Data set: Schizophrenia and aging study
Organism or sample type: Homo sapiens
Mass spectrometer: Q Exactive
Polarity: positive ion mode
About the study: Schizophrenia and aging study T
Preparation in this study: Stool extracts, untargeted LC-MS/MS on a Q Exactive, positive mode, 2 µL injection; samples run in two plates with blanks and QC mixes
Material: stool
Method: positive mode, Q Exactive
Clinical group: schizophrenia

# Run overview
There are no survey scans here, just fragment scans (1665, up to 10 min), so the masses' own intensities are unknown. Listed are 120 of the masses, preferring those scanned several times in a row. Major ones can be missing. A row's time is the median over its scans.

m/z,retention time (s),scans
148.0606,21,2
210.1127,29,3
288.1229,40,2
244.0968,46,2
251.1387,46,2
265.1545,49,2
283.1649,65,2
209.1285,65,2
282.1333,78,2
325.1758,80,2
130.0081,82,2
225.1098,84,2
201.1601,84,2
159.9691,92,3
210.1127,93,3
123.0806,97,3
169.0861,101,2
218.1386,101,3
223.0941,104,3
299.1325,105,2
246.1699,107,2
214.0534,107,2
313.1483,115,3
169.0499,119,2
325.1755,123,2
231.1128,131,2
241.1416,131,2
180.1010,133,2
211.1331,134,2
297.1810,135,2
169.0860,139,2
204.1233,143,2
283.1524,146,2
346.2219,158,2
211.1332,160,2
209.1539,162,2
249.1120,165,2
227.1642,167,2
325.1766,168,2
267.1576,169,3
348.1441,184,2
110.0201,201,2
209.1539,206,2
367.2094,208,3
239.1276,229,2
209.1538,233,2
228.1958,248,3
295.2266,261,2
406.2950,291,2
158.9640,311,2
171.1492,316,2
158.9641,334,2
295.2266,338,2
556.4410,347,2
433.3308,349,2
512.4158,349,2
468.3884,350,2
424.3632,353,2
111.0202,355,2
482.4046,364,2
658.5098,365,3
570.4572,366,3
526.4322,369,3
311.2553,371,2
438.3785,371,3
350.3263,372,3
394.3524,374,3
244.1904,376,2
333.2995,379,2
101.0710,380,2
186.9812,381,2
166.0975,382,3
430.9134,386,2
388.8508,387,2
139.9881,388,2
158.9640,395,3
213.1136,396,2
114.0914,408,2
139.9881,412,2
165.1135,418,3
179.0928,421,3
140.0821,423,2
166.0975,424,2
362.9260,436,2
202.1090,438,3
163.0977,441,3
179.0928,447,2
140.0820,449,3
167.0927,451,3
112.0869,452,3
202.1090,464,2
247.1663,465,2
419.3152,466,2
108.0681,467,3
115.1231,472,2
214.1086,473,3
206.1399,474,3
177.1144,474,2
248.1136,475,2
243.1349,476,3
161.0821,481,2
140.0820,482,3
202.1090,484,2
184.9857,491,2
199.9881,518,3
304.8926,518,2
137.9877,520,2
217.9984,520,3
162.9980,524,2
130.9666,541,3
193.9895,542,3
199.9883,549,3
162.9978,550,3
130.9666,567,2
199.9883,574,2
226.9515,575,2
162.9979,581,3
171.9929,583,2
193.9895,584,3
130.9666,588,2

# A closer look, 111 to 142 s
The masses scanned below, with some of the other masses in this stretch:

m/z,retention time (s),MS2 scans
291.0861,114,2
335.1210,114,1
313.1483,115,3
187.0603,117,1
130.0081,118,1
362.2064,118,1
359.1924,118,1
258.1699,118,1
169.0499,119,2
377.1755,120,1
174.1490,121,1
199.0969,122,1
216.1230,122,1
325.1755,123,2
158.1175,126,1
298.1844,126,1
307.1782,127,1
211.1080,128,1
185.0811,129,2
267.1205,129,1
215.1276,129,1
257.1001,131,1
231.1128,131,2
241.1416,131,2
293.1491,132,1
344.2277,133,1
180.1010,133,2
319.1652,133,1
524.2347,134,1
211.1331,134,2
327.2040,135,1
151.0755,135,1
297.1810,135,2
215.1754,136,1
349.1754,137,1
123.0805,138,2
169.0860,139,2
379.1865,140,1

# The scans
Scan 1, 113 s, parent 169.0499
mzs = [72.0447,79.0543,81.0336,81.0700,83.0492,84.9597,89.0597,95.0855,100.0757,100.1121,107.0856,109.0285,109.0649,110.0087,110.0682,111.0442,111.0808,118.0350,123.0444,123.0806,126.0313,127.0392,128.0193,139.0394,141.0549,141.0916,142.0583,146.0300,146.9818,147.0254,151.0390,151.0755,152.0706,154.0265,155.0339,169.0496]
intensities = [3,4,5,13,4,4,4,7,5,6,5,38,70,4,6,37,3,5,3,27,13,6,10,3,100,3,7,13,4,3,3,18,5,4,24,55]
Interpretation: Likely formula C8H8O4 ([M+H]+, ion C8H9O4+).
Possible structures for C8H8O4 [M+H]+ (probability):
2,6-Dimethoxyquinone, COC1=CC(=O)C=C(OC)C1=O 0.25
2,5-Dimethoxy-1,4-benzoquinone, COC1=CC(=O)C(OC)=CC1=O 0.19
2,3-Dimethoxy-1,4-benzoquinone, COC1=C(OC)C(=O)C=CC1=O 0.07
4,5-dimethoxycyclohexa-3,5-diene-1,2-dione, COC1=CC(=O)C(=O)C=C1OC 0.04
3,5-dimethoxycyclohexa-3,5-diene-1,2-dione, COC1=CC(=O)C(=O)C(OC)=C1 0.03
something else 0.42
Fragment ions:
m/z 81.0336 C5H5O+ (C3H4O3 lost)
m/z 81.0700 C6H9+ (C2O4 lost)
m/z 109.0285 C6H5O2+ (C2H4O2 lost)
m/z 111.0442 C6H7O2+ (C2H2O2 lost)
m/z 126.0313 C6H6O3+•
m/z 127.0392 C6H7O3+ (C2H2O lost)
m/z 141.0549 C7H9O3+ (CO lost)
m/z 155.0339 C7H7O4+ (CH2 lost)
m/z 169.0496 C8H9O4+ precursor

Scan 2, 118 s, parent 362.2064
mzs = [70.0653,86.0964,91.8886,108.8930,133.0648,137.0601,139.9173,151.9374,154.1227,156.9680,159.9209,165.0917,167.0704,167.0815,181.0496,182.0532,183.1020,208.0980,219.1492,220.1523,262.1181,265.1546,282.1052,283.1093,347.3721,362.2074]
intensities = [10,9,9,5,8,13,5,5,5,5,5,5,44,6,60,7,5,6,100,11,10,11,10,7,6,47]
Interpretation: Small ions: 167.0815 C8H11N2O2+, 165.0917 C10H13O2+, 137.0601 C8H9O2+, 86.0964 C5H12N+, 70.0653 C4H8N+. No formula scored well. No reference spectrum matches.

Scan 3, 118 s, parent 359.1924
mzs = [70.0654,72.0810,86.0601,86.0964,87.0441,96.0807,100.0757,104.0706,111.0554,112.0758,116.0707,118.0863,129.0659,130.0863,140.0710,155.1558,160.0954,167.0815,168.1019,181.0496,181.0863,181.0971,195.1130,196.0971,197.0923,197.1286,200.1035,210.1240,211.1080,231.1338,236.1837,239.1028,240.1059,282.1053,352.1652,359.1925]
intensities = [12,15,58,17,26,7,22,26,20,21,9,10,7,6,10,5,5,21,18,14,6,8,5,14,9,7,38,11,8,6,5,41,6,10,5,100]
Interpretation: Best ion formula, uncertain: C15H27N4O6+. This spectrum alone may not be enough to confirm it.
Fragment ions:
m/z 70.0654 C4H8N+
m/z 72.0810 C4H10N+
m/z 86.0601 C4H8NO+
m/z 86.0964 C5H12N+
m/z 87.0441 C4H7O2+
m/z 96.0807 C6H10N+
m/z 100.0757 C5H10NO+
m/z 104.0706 C4H10NO2+
m/z 111.0554 C5H7N2O+
m/z 112.0758 C6H10NO+
m/z 116.0707 C5H10NO2+
m/z 118.0863 C5H12NO2+
m/z 129.0659 C5H9N2O2+
m/z 130.0863 C6H12NO2+
m/z 140.0710 C7H10NO2+
m/z 167.0815 C8H11N2O2+
m/z 168.1019 C9H14NO2+
m/z 181.0496 C9H9O4+
m/z 181.0863 C10H13O3+
m/z 181.0971 C9H13N2O2+
m/z 195.1130 C10H15N2O2+
m/z 196.0971 C10H14NO3+
m/z 197.0923 C9H13N2O3+
m/z 197.1286 C10H17N2O2+
m/z 200.1035 C8H14N3O3+
m/z 210.1240 C10H16N3O2+
m/z 211.1080 C10H15N2O3+
m/z 231.1338 C10H19N2O4+
m/z 239.1028 C11H15N2O4+
m/z 359.1925 C15H27N4O6+ precursor

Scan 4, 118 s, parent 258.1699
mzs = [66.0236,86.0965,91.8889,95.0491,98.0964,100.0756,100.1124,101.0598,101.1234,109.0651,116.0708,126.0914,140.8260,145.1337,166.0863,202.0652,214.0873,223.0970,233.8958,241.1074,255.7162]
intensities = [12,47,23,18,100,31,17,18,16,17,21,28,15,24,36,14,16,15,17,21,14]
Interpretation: Best ion formula, uncertain: C13H24NO4+.
Fragment ions:
m/z 86.0965 C5H12N+
m/z 95.0491 C6H7O+
m/z 98.0964 C6H12N+
m/z 100.0756 C5H10NO+
m/z 100.1124 C6H14N+
m/z 101.0598 C5H9O2+
m/z 109.0651 C7H9O+
m/z 116.0708 C5H10NO2+
m/z 126.0914 C7H12NO+

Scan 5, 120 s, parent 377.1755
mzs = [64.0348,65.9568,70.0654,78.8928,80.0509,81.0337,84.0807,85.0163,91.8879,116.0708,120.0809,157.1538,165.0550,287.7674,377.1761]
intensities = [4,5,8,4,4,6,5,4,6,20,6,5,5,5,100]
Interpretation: Small ions: 120.0809 C8H10N+, 116.0708 C5H10NO2+, 84.0807 C5H10N+, 81.0337 C5H5O+, 70.0654 C4H8N+. Commonly read as 120.0809 (phenylalanine immonium), 84.0807 (lysine or pipecolate immonium), 70.0654 (proline immonium), though other structures fit. No formula scored well. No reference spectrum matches.

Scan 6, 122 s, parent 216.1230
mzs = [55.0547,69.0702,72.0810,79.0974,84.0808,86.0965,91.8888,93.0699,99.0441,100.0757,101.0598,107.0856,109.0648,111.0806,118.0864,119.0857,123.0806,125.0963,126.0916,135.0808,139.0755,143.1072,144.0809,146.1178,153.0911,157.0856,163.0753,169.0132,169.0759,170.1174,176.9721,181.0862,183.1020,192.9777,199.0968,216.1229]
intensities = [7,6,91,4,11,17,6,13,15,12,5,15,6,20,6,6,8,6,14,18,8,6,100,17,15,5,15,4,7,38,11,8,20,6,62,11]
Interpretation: Likely formula C10H17NO4 ([M+H]+, ion C10H18NO4+).
Possible structures for C10H17NO4 [M+H]+ (probability):
3-methyl-2-(4-oxopentanoylamino)butanoic acid, CC(=O)CCC(=O)NC(C(=O)O)C(C)C 0.21
something else 0.79
Fragment ions:
m/z 55.0547 C4H7+
m/z 69.0702 C5H9+
m/z 72.0810 C4H10N+
m/z 84.0808 C5H10N+
m/z 86.0965 C5H12N+
m/z 93.0699 C7H9+
m/z 99.0441 C5H7O2+
m/z 100.0757 C5H10NO+
m/z 101.0598 C5H9O2+
m/z 107.0856 C8H11+
m/z 109.0648 C7H9O+
m/z 111.0806 C7H11O+
m/z 118.0864 C5H12NO2+ (C5H6O2 lost)
m/z 119.0857 C9H11+
m/z 123.0806 C8H11O+ (C2H7NO3 lost)
m/z 125.0963 C8H13O+ (C2H5NO3 lost)
m/z 126.0916 C7H12NO+ (C3H6O3 lost)
m/z 135.0808 C9H11O+
m/z 139.0755 C8H11O2+ (C2H7NO2 lost)
m/z 143.1072 C8H15O2+ (C2H3NO2 lost)
m/z 144.0809 C10H10N+
m/z 146.1178 C7H16NO2+ (C3H2O2 lost)
m/z 153.0911 C9H13O2+ (CH5NO2 lost)
m/z 157.0856 C8H13O3+ (C2H5NO lost)
m/z 163.0753 C10H11O2+ (2 H2O + NH3 lost)
m/z 170.1174 C9H16NO2+ (CH2O2 lost)
m/z 181.0862 C10H13O3+ (H2O + NH3 lost)
m/z 199.0968 C10H15O4+ (NH3 lost)
m/z 216.1229 C10H18NO4+ precursor

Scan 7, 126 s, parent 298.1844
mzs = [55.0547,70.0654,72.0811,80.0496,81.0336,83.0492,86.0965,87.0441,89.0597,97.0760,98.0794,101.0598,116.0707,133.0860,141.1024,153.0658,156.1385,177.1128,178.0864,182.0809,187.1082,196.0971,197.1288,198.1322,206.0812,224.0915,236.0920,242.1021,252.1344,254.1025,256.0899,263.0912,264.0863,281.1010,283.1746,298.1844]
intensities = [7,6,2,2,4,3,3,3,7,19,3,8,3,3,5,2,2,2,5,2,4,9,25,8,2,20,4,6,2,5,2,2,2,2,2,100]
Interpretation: Small ions: 156.1385 C9H18NO+, 141.1024 C7H13N2O+, 133.0860 C6H13O3+, 116.0707 C5H10NO2+, 101.0598 C5H9O2+, 97.0760 C5H9N2+, 89.0597 C4H9O2+, 87.0441 C4H7O2+, 86.0965 C5H12N+, 83.0492 C5H7O+, 81.0336 C5H5O+, 80.0496 C5H6N+, 72.0811 C4H10N+, 70.0654 C4H8N+, 55.0547 C4H7+. Commonly read as 89.0597 (polyethylene glycol unit), 70.0654 (proline immonium), though other structures fit. No formula scored well. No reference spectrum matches.

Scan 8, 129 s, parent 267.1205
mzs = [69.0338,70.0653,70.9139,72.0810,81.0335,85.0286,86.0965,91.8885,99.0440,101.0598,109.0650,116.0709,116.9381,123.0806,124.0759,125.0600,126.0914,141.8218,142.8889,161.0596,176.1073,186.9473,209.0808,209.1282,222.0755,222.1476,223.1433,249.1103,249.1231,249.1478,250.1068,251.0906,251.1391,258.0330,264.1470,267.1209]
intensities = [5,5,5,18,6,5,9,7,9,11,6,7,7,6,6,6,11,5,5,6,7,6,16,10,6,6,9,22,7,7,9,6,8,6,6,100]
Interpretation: Mass differences fit H2O to 249.1103. Small ions: 126.0914 C7H12NO+, 125.0600 C7H9O2+, 124.0759 C7H10NO+, 123.0806 C8H11O+, 116.0709 C5H10NO2+, 109.0650 C7H9O+, 101.0598 C5H9O2+, 99.0440 C5H7O2+, 86.0965 C5H12N+, 85.0286 C4H5O2+, 81.0335 C5H5O+, 72.0810 C4H10N+, 70.0653 C4H8N+, 69.0338 C4H5O+. Commonly read as 86.0965 (leucine or isoleucine immonium), 70.0653 (proline immonium), though other structures fit. No formula scored well. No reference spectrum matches.

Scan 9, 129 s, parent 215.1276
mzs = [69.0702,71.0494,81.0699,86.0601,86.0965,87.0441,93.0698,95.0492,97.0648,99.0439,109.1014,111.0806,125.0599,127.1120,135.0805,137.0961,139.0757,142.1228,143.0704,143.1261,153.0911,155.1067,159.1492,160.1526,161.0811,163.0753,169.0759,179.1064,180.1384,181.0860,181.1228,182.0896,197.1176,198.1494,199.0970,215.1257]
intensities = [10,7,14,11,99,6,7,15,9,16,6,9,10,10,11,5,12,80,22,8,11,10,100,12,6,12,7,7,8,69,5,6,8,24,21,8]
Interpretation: Mass differences fit C6H10O4 to 69.0702. Small ions: 161.0811 C7H13O4+, 155.1067 C9H15O2+, 143.0704 C7H11O3+, 142.1228 C8H16NO+, 139.0757 C8H11O2+, 137.0961 C9H13O+, 127.1120 C8H15O+, 125.0599 C7H9O2+, 111.0806 C7H11O+, 109.1014 C8H13+, 99.0439 C5H7O2+, 97.0648 C6H9O+, 95.0492 C6H7O+, 93.0698 C7H9+, 87.0441 C4H7O2+, 86.0965 C5H12N+, 81.0699 C6H9+, 71.0494 C4H7O+, 69.0702 C5H9+. Commonly read as 86.0965 (leucine or isoleucine immonium), though other structures fit. No formula scored well. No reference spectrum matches.

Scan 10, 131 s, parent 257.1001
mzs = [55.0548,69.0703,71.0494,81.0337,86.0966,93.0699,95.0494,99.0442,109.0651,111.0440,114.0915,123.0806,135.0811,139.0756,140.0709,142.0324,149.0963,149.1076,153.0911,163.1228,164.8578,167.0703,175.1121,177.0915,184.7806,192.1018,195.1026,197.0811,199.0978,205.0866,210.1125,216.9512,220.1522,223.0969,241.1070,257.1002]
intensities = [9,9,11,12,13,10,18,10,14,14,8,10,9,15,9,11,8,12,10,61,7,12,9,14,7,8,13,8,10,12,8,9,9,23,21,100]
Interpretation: Small ions: 149.1076 C9H13N2+, 140.0709 C7H10NO2+, 114.0915 C6H12NO+, 111.0440 C6H7O2+, 99.0442 C5H7O2+, 95.0494 C6H7O+, 93.0699 C7H9+, 86.0966 C5H12N+, 81.0337 C5H5O+, 71.0494 C4H7O+, 69.0703 C5H9+, 55.0548 C4H7+. Commonly read as 86.0966 (leucine or isoleucine immonium), though other structures fit. No formula scored well. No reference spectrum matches.

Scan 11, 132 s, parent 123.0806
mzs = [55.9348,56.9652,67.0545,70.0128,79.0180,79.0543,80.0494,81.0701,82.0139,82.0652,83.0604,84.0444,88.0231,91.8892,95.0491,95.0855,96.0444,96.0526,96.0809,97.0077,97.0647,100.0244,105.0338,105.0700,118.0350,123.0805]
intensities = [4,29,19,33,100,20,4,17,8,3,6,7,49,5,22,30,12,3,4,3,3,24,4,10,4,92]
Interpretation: Likely formula C8H10O ([M+H]+, ion C8H11O+).
Fragment ions:
m/z 67.0545 C5H7+ (C3H4O lost)
m/z 79.0180 C5H3O+ (C3H8 lost)
m/z 79.0543 C6H7+ (C2H4O lost)
m/z 81.0701 C6H9+ (C2H2O lost)
m/z 95.0491 C6H7O+ (C2H4 lost)
m/z 95.0855 C7H11+ (CO lost)
m/z 105.0700 C8H9+ (H2O lost)
m/z 123.0805 C8H11O+ precursor

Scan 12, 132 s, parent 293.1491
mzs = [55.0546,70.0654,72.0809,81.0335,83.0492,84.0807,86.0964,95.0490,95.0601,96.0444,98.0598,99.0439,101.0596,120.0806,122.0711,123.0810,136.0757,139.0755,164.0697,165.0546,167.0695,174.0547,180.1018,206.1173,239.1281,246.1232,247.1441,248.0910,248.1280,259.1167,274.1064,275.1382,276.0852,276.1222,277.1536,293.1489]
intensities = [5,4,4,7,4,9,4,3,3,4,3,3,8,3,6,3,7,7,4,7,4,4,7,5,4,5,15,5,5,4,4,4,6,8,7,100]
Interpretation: Composition C15H21N2O4+; not identified further.
Fragment ions:
m/z 55.0546 C4H7+
m/z 70.0654 C4H8N+
m/z 72.0809 C4H10N+
m/z 81.0335 C5H5O+
m/z 83.0492 C5H7O+
m/z 84.0807 C5H10N+
m/z 86.0964 C5H12N+
m/z 95.0490 C6H7O+
m/z 95.0601 C5H7N2+
m/z 96.0444 C5H6NO+
m/z 98.0598 C5H8NO+
m/z 99.0439 C5H7O2+
m/z 101.0596 C5H9O2+
m/z 120.0806 C8H10N+
m/z 123.0810 C8H11O+
m/z 136.0757 C8H10NO+
m/z 139.0755 C8H11O2+
m/z 165.0546 C9H9O3+
m/z 167.0695 C9H11O3+
m/z 174.0547 C10H8NO2+
m/z 180.1018 C10H14NO2+
m/z 206.1173 C12H16NO2+ (C3H5NO2 lost)
m/z 239.1281 C13H19O4+ (C2H2N2 lost)
m/z 247.1441 C14H19N2O2+ (CH2O2 lost)
m/z 248.0910 C13H14NO4+ (C2H7N lost)
m/z 248.1280 C14H18NO3+ (CH3NO lost)
m/z 275.1382 C15H19N2O3+ (H2O lost)
m/z 276.1222 C15H18NO4+ (NH3 lost)
m/z 293.1489 C15H21N2O4+ precursor

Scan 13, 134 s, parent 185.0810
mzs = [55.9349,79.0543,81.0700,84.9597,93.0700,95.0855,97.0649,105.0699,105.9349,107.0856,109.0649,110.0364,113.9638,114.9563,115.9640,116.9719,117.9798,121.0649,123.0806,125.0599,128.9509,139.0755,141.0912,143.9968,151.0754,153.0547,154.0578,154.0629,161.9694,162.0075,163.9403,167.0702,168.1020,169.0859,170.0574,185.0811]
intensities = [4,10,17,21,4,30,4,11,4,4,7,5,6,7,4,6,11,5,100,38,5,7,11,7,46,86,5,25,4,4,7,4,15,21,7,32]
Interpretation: Composition C9H13O4+; not identified further. May be an in-source fragment.
Fragment ions:
m/z 79.0543 C6H7+
m/z 81.0700 C6H9+
m/z 95.0855 C7H11+ (C2H2O4 lost)
m/z 97.0649 C6H9O+ (C3H4O3 lost)
m/z 105.0699 C8H9+ (CH4O4 lost)
m/z 107.0856 C8H11+ (CH2O4 lost)
m/z 109.0649 C7H9O+ (C2H4O3 lost)
m/z 121.0649 C8H9O+ (CH2O2 + H2O lost)
m/z 123.0806 C8H11O+ (CH2O3 lost)
m/z 125.0599 C7H9O2+ (C2H4O2 lost)
m/z 139.0755 C8H11O2+ (CH2O2 lost)
m/z 141.0912 C8H13O2+ (CO2 lost)
m/z 153.0547 C8H9O3+ (CH4O lost)
m/z 154.0629 C8H10O3+•
m/z 185.0811 C9H13O4+ precursor

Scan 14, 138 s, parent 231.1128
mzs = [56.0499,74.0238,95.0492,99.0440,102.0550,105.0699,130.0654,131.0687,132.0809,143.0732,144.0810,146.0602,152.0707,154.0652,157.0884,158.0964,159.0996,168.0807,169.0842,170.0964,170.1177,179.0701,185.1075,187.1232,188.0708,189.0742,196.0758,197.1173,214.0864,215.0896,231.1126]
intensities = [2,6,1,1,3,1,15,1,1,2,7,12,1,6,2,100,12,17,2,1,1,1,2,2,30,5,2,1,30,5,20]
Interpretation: C13H14N2O2, seen as [M+H]+. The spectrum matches Tetrahydroharman-3-carboxylic acid, CC1NC(C(=O)O)Cc2c1[nH]c1ccccc21 (MSI level 2). A positional isomer or stereoisomer could give the same spectrum.
Fragment ions:
m/z 56.0499 C3H6N+
m/z 74.0238 C2H4NO2+
m/z 102.0550 C4H8NO2+
m/z 130.0654 C9H8N+ indolylmethyl (quinolinium)
m/z 132.0809 C9H10N+ (C4H5NO2 lost)
m/z 144.0810 C10H10N+ (C3H5NO2 lost)
m/z 146.0602 C9H8NO+ (C4H7NO lost)
m/z 154.0652 C11H8N+ (C2H7NO2 lost)
m/z 158.0964 C11H12N+ (C2H3NO2 lost)
m/z 168.0807 C12H10N+ (CH5NO2 lost)
m/z 170.0964 C12H12N+ (CH3NO2 lost)
m/z 185.1075 C12H13N2+ (CH2O2 lost)
m/z 187.1232 C12H15N2+ (CO2 lost)
m/z 188.0708 C11H10NO2+ (C2H5N lost)
m/z 196.0758 C13H10NO+ (H2O + NH3 lost)
m/z 214.0864 C13H12NO2+ (NH3 lost)
m/z 231.1126 C13H15N2O2+ precursor

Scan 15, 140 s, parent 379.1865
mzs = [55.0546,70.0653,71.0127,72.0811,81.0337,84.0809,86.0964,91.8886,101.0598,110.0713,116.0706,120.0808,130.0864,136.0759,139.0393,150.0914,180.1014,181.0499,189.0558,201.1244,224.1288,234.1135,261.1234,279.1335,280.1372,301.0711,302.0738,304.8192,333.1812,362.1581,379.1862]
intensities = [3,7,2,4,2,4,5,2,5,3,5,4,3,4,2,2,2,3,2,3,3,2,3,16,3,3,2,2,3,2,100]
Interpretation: Likely formula C19H26N2O6 ([M+H]+, ion C19H27N2O6+).
Possible structures for C19H26N2O6 [M+H]+ (probability):
CC(C)(C)OC(=O)NC(Cc1ccc(O)cc1)C(=O)N1CCCC1C(=O)O 0.38
CC(C)(C)OC(=O)NC(Cc1ccccc1)C(=O)N1CC(O)CC1C(=O)O 0.04
something else 0.58
Fragment ions:
m/z 55.0546 C4H7+
m/z 70.0653 C4H8N+
m/z 71.0127 C3H3O2+
m/z 72.0811 C4H10N+
m/z 81.0337 C5H5O+
m/z 84.0809 C5H10N+
m/z 86.0964 C5H12N+
m/z 101.0598 C5H9O2+
m/z 116.0706 C5H10NO2+
m/z 120.0808 C8H10N+
m/z 130.0864 C6H12NO2+
m/z 136.0759 C8H10NO+
m/z 139.0393 C7H7O3+
m/z 150.0914 C9H12NO+
m/z 180.1014 C10H14NO2+
m/z 181.0499 C9H9O4+
m/z 201.1244 C9H17N2O3+
m/z 224.1288 C12H18NO3+
m/z 234.1135 C13H16NO3+
m/z 261.1234 C14H17N2O3+
m/z 279.1335 C14H19N2O4+
m/z 333.1812 C18H25N2O4+ (CH2O2 lost)
m/z 379.1862 C19H27N2O6+ precursor

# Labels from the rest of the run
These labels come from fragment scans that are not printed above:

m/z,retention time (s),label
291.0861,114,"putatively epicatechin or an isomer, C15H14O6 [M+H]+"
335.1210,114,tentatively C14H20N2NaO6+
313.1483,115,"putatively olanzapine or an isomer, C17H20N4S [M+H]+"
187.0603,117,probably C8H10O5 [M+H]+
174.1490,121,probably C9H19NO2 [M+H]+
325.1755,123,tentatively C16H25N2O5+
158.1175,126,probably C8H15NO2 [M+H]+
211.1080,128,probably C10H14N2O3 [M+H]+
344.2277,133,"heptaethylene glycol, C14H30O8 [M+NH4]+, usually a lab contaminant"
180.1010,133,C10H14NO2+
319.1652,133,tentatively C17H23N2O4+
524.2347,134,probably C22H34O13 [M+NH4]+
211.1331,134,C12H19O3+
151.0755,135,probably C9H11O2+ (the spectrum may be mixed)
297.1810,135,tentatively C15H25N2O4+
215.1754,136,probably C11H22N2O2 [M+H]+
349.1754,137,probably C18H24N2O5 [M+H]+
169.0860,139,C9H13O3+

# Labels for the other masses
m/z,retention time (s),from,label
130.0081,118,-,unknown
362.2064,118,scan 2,unknown
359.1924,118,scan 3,tentatively C15H27N4O6+
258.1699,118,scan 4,tentatively C13H24NO4+
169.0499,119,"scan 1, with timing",probably [M+H-H2O]+ of the molecule that gives 187.0603 (C8H10O5)
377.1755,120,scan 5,unknown
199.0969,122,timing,probably [M+H-NH3]+ of the molecule that gives 216.1230 (C10H17NO4)
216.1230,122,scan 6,probably C10H17NO4 [M+H]+
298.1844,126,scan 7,unknown
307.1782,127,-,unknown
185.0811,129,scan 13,C9H13O4+
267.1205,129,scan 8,unknown
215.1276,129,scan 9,unknown
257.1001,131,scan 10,unknown
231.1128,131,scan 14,"putatively Tetrahydroharman-3-carboxylic acid, C13H14N2O2 [M+H]+"
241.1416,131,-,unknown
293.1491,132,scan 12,C15H21N2O4+
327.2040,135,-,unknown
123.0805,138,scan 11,probably C8H10O [M+H]+
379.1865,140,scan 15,probably C19H26N2O6 [M+H]+

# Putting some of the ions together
- At 117 s, 2 masses probably come from one molecule, C8H10O5: 187.0603 [M+H]+ and 169.0499 [M+H-H2O]+.
- At 122 s, 2 masses probably come from one molecule, C10H17NO4: 216.1230 [M+H]+ and 199.0969 [M+H-NH3]+.